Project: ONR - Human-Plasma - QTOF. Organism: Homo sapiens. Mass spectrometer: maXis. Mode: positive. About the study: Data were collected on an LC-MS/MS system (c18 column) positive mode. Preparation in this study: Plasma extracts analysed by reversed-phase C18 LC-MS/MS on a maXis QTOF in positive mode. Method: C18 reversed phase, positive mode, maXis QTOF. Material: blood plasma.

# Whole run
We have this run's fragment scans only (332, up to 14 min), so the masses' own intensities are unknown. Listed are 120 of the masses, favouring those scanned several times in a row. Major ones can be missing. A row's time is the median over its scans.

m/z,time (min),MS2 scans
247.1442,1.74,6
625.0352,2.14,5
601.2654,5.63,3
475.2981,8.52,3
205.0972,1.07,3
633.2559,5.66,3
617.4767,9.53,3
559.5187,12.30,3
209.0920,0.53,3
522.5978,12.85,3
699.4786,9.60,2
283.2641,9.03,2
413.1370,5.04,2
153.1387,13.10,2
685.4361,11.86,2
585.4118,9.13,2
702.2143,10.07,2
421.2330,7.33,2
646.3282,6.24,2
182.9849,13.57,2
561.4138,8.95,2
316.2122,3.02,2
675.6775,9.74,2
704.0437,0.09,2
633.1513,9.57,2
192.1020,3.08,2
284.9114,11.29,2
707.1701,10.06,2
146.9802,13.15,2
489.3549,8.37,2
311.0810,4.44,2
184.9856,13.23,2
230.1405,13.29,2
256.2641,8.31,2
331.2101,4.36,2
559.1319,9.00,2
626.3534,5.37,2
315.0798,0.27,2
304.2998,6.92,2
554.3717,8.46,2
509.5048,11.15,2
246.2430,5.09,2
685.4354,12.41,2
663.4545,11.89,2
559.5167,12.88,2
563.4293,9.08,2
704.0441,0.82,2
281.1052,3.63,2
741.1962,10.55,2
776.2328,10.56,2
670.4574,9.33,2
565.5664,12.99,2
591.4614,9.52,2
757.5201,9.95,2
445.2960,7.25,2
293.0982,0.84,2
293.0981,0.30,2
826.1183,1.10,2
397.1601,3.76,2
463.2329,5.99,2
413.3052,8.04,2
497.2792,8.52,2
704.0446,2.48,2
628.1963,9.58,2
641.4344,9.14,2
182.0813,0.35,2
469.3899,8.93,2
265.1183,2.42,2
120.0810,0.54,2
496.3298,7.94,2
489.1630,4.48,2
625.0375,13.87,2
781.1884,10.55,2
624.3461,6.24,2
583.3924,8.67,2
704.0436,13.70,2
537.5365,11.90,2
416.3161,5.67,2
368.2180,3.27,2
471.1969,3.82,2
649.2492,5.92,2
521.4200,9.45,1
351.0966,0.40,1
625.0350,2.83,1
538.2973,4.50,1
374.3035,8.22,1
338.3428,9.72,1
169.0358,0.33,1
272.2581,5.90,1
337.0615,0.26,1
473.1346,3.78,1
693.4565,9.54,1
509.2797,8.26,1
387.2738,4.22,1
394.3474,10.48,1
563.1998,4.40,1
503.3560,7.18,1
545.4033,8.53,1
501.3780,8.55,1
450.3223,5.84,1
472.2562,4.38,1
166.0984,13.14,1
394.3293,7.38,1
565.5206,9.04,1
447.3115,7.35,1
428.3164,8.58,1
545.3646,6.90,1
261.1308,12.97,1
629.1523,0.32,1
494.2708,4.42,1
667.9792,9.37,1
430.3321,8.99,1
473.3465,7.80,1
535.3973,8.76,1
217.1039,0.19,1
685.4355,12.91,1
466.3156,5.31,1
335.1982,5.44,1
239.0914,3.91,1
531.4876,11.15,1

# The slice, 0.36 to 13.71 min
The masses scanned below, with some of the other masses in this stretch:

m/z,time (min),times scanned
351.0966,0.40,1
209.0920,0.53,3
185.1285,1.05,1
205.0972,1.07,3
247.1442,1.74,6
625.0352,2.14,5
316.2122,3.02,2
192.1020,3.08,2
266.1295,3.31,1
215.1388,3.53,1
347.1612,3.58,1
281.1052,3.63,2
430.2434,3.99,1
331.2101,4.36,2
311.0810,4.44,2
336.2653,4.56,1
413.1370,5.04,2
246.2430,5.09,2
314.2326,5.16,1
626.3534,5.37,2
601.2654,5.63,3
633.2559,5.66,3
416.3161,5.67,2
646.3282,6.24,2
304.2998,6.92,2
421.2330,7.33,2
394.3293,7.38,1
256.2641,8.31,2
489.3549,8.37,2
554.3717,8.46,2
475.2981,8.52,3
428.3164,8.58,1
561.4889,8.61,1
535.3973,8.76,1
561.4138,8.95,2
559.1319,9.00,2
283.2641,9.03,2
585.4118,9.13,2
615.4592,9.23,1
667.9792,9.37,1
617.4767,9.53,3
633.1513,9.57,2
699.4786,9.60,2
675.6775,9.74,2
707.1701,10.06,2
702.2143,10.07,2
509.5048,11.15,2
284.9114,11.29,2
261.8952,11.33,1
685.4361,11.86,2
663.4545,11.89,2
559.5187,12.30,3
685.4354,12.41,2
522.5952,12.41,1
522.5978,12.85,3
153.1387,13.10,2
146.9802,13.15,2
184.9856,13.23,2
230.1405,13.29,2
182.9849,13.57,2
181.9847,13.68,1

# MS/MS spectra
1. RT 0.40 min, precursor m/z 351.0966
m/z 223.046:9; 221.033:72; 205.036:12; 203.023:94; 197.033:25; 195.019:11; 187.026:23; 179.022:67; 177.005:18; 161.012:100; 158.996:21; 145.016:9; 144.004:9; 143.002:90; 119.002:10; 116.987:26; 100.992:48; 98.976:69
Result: Reads as calcium adduct ion (CaC12H23O9+).

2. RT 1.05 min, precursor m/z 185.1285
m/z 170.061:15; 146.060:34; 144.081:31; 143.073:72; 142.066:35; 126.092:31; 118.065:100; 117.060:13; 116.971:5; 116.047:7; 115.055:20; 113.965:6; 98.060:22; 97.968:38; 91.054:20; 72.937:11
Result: Fragments: 126.092 C7H12NO+, 118.065 C8H8N+, 98.060 C5H8NO+, 91.054 C7H7+. Ion formula probably C9H17N2O2+. Much of the strong signal is not assigned to this ion.

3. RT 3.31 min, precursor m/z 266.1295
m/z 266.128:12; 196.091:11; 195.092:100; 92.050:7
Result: Fragment formulas: 195.092 C13H11N2+, 92.050 C6H6N+. Likely formula C16H15N3O ([M+H]+, ion C16H16N3O+).

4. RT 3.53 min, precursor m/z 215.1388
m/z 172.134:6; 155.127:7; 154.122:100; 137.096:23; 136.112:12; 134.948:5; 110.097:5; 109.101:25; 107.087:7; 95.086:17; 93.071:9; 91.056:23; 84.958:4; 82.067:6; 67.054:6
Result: Peaks explained: 137.096 C9H13O+, 136.112 C9H14N+, 109.101 C8H13+, 95.086 C7H11+. Ion formula probably C10H19N2O3+.

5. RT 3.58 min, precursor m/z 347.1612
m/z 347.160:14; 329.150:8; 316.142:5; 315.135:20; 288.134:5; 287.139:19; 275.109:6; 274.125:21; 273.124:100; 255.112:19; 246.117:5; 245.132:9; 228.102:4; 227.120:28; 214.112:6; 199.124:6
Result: Neutral losses: CH4O to 315.135. The ion is C18H23N2O5+. A better scan would help confirm this.

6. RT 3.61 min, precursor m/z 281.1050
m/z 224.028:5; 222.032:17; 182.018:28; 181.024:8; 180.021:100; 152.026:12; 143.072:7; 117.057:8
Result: Neutral losses: C3H9N to 222.032. Tentative formulas, best first: C14H18ClN2O2+, score 0.13.

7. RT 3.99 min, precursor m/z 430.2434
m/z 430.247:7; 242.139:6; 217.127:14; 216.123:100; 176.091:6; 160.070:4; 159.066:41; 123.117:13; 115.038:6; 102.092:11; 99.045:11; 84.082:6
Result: Fragment formulas: 216.123 C10H18NO4+, 159.066 C7H11O4+, 123.117 C9H15+, 102.092 C5H12NO+. [M+H]+ of C21H35NO8, probably COC(=O)CCC(=O)OCCN1C(C)(C)CC(OC(=O)CCC(=O)OC)CC1(C)C.
Chance of each structure for C21H35NO8 [M+H]+:
- COC(=O)CCC(=O)OCCN1C(C)(C)CC(OC(=O)CCC(=O)OC)CC1(C)C 78%
- other 22%

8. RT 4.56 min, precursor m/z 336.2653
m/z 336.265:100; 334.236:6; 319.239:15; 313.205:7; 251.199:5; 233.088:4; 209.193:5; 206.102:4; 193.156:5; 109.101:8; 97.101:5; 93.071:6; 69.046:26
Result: Neutral losses: NH3 to 319.239. Assigned product ions: 319.239 C19H31N2O2+, 109.101 C8H13+, 93.071 C7H9+, 69.046 C3H5N2+. Ion formula probably C19H34N3O2+.

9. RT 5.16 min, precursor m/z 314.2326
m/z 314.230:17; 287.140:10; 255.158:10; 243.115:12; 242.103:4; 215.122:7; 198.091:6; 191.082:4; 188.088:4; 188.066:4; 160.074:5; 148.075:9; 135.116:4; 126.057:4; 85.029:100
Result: Peaks explained: 148.075 C9H10NO+, 85.029 C4H5O2+. Ion formula probably C17H32NO4+.

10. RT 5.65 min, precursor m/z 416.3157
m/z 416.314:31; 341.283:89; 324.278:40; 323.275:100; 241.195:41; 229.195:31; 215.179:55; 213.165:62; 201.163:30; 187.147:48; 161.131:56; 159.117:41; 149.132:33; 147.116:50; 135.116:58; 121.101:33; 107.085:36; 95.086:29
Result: Neutral losses: C2H5NO2 to 341.283. Fragments: 341.283 C24H37O+, 323.275 C24H35+. [M+H-H2O]+ of C26H43NO4; probably Glycolithocholic acid, CC(CCC(=O)NCC(=O)O)C1CCC2C3CCC4CC(O)CCC4(C)C3CCC12C or a near isomer. Likely class: Steroids and steroid derivatives.
Chance of each structure for C26H43NO4 [M+H-H2O]+:
- Glycolithocholic acid, CC(CCC(=O)NCC(=O)O)C1CCC2C3CCC4CC(O)CCC4(C)C3CCC12C 22%
- other 78%

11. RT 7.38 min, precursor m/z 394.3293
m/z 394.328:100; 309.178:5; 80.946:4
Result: The ion is C22H45NNaO3+. Another ion of the same compound would help confirm this.

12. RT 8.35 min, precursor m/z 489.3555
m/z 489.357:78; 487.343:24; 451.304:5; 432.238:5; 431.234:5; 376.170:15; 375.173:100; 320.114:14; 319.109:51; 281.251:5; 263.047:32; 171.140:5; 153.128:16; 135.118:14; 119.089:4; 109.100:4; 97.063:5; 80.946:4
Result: Fragments with one fitting formula: 153.128 C10H17O+, 135.118 C10H15+.

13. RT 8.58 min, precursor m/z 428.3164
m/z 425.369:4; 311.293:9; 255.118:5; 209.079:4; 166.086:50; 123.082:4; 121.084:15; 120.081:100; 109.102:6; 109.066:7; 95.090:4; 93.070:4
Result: Assigned product ions: 166.086 C9H12NO2+, 120.081 C8H10N+, 109.102 C8H13+, 93.070 C7H9+. Tentatively the lipid FA 18:2 amide of phenylalanine (C27H41NO3, [M+H]+).

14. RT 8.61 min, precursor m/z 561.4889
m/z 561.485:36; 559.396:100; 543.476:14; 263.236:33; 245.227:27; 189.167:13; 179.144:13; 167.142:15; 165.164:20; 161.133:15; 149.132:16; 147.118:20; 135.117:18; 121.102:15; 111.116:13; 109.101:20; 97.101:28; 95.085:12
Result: Fragment formulas: 263.236 C18H31O+, 97.101 C7H13+. The ion is C36H65O4+.

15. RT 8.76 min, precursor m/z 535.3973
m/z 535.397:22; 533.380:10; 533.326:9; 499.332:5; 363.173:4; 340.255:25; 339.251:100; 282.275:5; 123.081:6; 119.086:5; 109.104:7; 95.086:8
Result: Fragments with one fitting formula: 123.081 C8H11O+, 95.086 C7H11+.

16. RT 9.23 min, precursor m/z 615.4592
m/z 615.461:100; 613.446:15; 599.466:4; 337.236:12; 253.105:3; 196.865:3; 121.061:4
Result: Fragment formulas: 337.236 C18H34NaO4+, 253.105 C11H18NaO5+. Likely formula C36H64O6 ([M+Na]+, ion C36H64NaO6+).

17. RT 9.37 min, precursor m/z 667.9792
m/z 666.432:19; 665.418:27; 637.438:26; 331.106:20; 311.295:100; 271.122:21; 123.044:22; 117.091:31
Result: Fragments with one fitting formula: 123.044 C7H7O2+, 117.091 C6H13O2+.

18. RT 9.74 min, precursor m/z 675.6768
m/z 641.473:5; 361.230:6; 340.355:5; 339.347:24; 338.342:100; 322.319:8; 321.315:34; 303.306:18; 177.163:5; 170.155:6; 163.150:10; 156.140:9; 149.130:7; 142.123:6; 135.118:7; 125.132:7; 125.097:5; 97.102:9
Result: Tentatively the lipid FA 22:1 amide (C22H43NO, [2M+H]+). Another ion of the same compound would help confirm this.

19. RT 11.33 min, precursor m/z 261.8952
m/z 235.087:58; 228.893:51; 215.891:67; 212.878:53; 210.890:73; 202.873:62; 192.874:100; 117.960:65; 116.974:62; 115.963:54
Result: Likely inorganic or metal-containing ion.

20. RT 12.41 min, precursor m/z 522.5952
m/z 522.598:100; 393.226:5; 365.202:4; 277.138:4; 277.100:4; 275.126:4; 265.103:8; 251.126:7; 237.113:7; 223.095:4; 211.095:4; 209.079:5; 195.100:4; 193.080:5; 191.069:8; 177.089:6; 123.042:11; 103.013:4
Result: Ion formula probably C36H76N+. A better scan would help confirm this.

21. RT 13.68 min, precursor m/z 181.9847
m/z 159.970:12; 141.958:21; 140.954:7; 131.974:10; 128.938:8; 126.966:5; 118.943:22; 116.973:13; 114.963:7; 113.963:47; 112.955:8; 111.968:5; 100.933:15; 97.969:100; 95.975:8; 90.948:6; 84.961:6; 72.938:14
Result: Likely inorganic or metal-containing ion.

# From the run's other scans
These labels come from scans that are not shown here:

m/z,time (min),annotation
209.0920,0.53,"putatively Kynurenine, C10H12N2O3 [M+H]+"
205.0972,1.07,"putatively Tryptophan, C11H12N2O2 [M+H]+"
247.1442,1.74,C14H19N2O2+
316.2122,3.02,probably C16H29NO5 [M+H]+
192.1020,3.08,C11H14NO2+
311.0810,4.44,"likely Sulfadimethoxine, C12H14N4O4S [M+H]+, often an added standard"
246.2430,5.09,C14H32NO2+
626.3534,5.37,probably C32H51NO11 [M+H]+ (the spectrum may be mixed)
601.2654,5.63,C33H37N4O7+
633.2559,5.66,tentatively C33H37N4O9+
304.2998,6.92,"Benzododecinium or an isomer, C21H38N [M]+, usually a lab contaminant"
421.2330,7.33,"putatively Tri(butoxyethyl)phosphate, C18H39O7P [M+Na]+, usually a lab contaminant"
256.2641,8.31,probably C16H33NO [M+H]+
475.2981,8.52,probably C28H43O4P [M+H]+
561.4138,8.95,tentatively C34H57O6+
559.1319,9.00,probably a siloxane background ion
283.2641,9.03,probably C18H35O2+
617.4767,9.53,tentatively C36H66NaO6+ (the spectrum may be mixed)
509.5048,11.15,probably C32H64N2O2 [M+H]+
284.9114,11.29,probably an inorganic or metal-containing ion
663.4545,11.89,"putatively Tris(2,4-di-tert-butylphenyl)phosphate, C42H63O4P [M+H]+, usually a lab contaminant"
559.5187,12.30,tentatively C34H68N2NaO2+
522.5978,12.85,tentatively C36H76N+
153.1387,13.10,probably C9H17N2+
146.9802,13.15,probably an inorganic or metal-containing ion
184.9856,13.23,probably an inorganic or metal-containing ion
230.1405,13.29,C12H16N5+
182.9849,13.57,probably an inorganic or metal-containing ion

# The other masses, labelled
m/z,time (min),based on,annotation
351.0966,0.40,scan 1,probably a calcium adduct ion
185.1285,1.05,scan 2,tentatively C9H17N2O2+ (the spectrum may be mixed)
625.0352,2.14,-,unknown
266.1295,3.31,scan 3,probably C16H15N3O [M+H]+
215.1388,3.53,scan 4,tentatively C10H19N2O3+
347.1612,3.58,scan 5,probably C18H23N2O5+
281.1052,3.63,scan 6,unknown
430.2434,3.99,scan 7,"likely COC(=O)CCC(=O)OCCN1C(C)(C)CC(OC(=O)CCC(=O)OC)CC1(C)C, C21H35NO8 [M+H]+, usually a lab contaminant"
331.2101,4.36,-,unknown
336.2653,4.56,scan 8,tentatively C19H34N3O2+
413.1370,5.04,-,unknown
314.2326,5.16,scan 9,tentatively C17H32NO4+
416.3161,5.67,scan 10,"likely Glycolithocholic acid or an isomer, C26H43NO4 [M+H-H2O]+"
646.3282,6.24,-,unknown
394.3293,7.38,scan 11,probably C22H45NNaO3+
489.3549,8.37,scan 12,unknown
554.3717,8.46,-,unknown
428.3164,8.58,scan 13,"tentatively FA 18:2 amide of phenylalanine, C27H41NO3 [M+H]+"
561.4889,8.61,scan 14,C36H65O4+
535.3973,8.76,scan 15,unknown
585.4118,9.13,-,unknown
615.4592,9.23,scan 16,probably C36H64O6 [M+Na]+
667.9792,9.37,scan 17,unknown
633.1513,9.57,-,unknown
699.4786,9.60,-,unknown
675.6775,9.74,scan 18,"tentatively FA 22:1 amide, C22H43NO [2M+H]+, usually a lab contaminant"
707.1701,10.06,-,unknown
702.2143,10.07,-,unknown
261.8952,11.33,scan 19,probably an inorganic or metal-containing ion
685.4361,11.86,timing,"probably [M+Na]+ of the molecule that gives 663.4545 (putatively Tris(2,4-di-tert-butylphenyl)phosphate), usually a lab contaminant"
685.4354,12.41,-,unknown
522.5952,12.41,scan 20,tentatively C36H76N+
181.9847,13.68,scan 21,probably an inorganic or metal-containing ion

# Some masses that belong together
- At 11.89 min, 2 masses probably come from one molecule, putatively Tris(2,4-di-tert-butylphenyl)phosphate (C42H63O4P), usually a lab contaminant: 663.4545 [M+H]+ and 685.4361 [M+Na]+.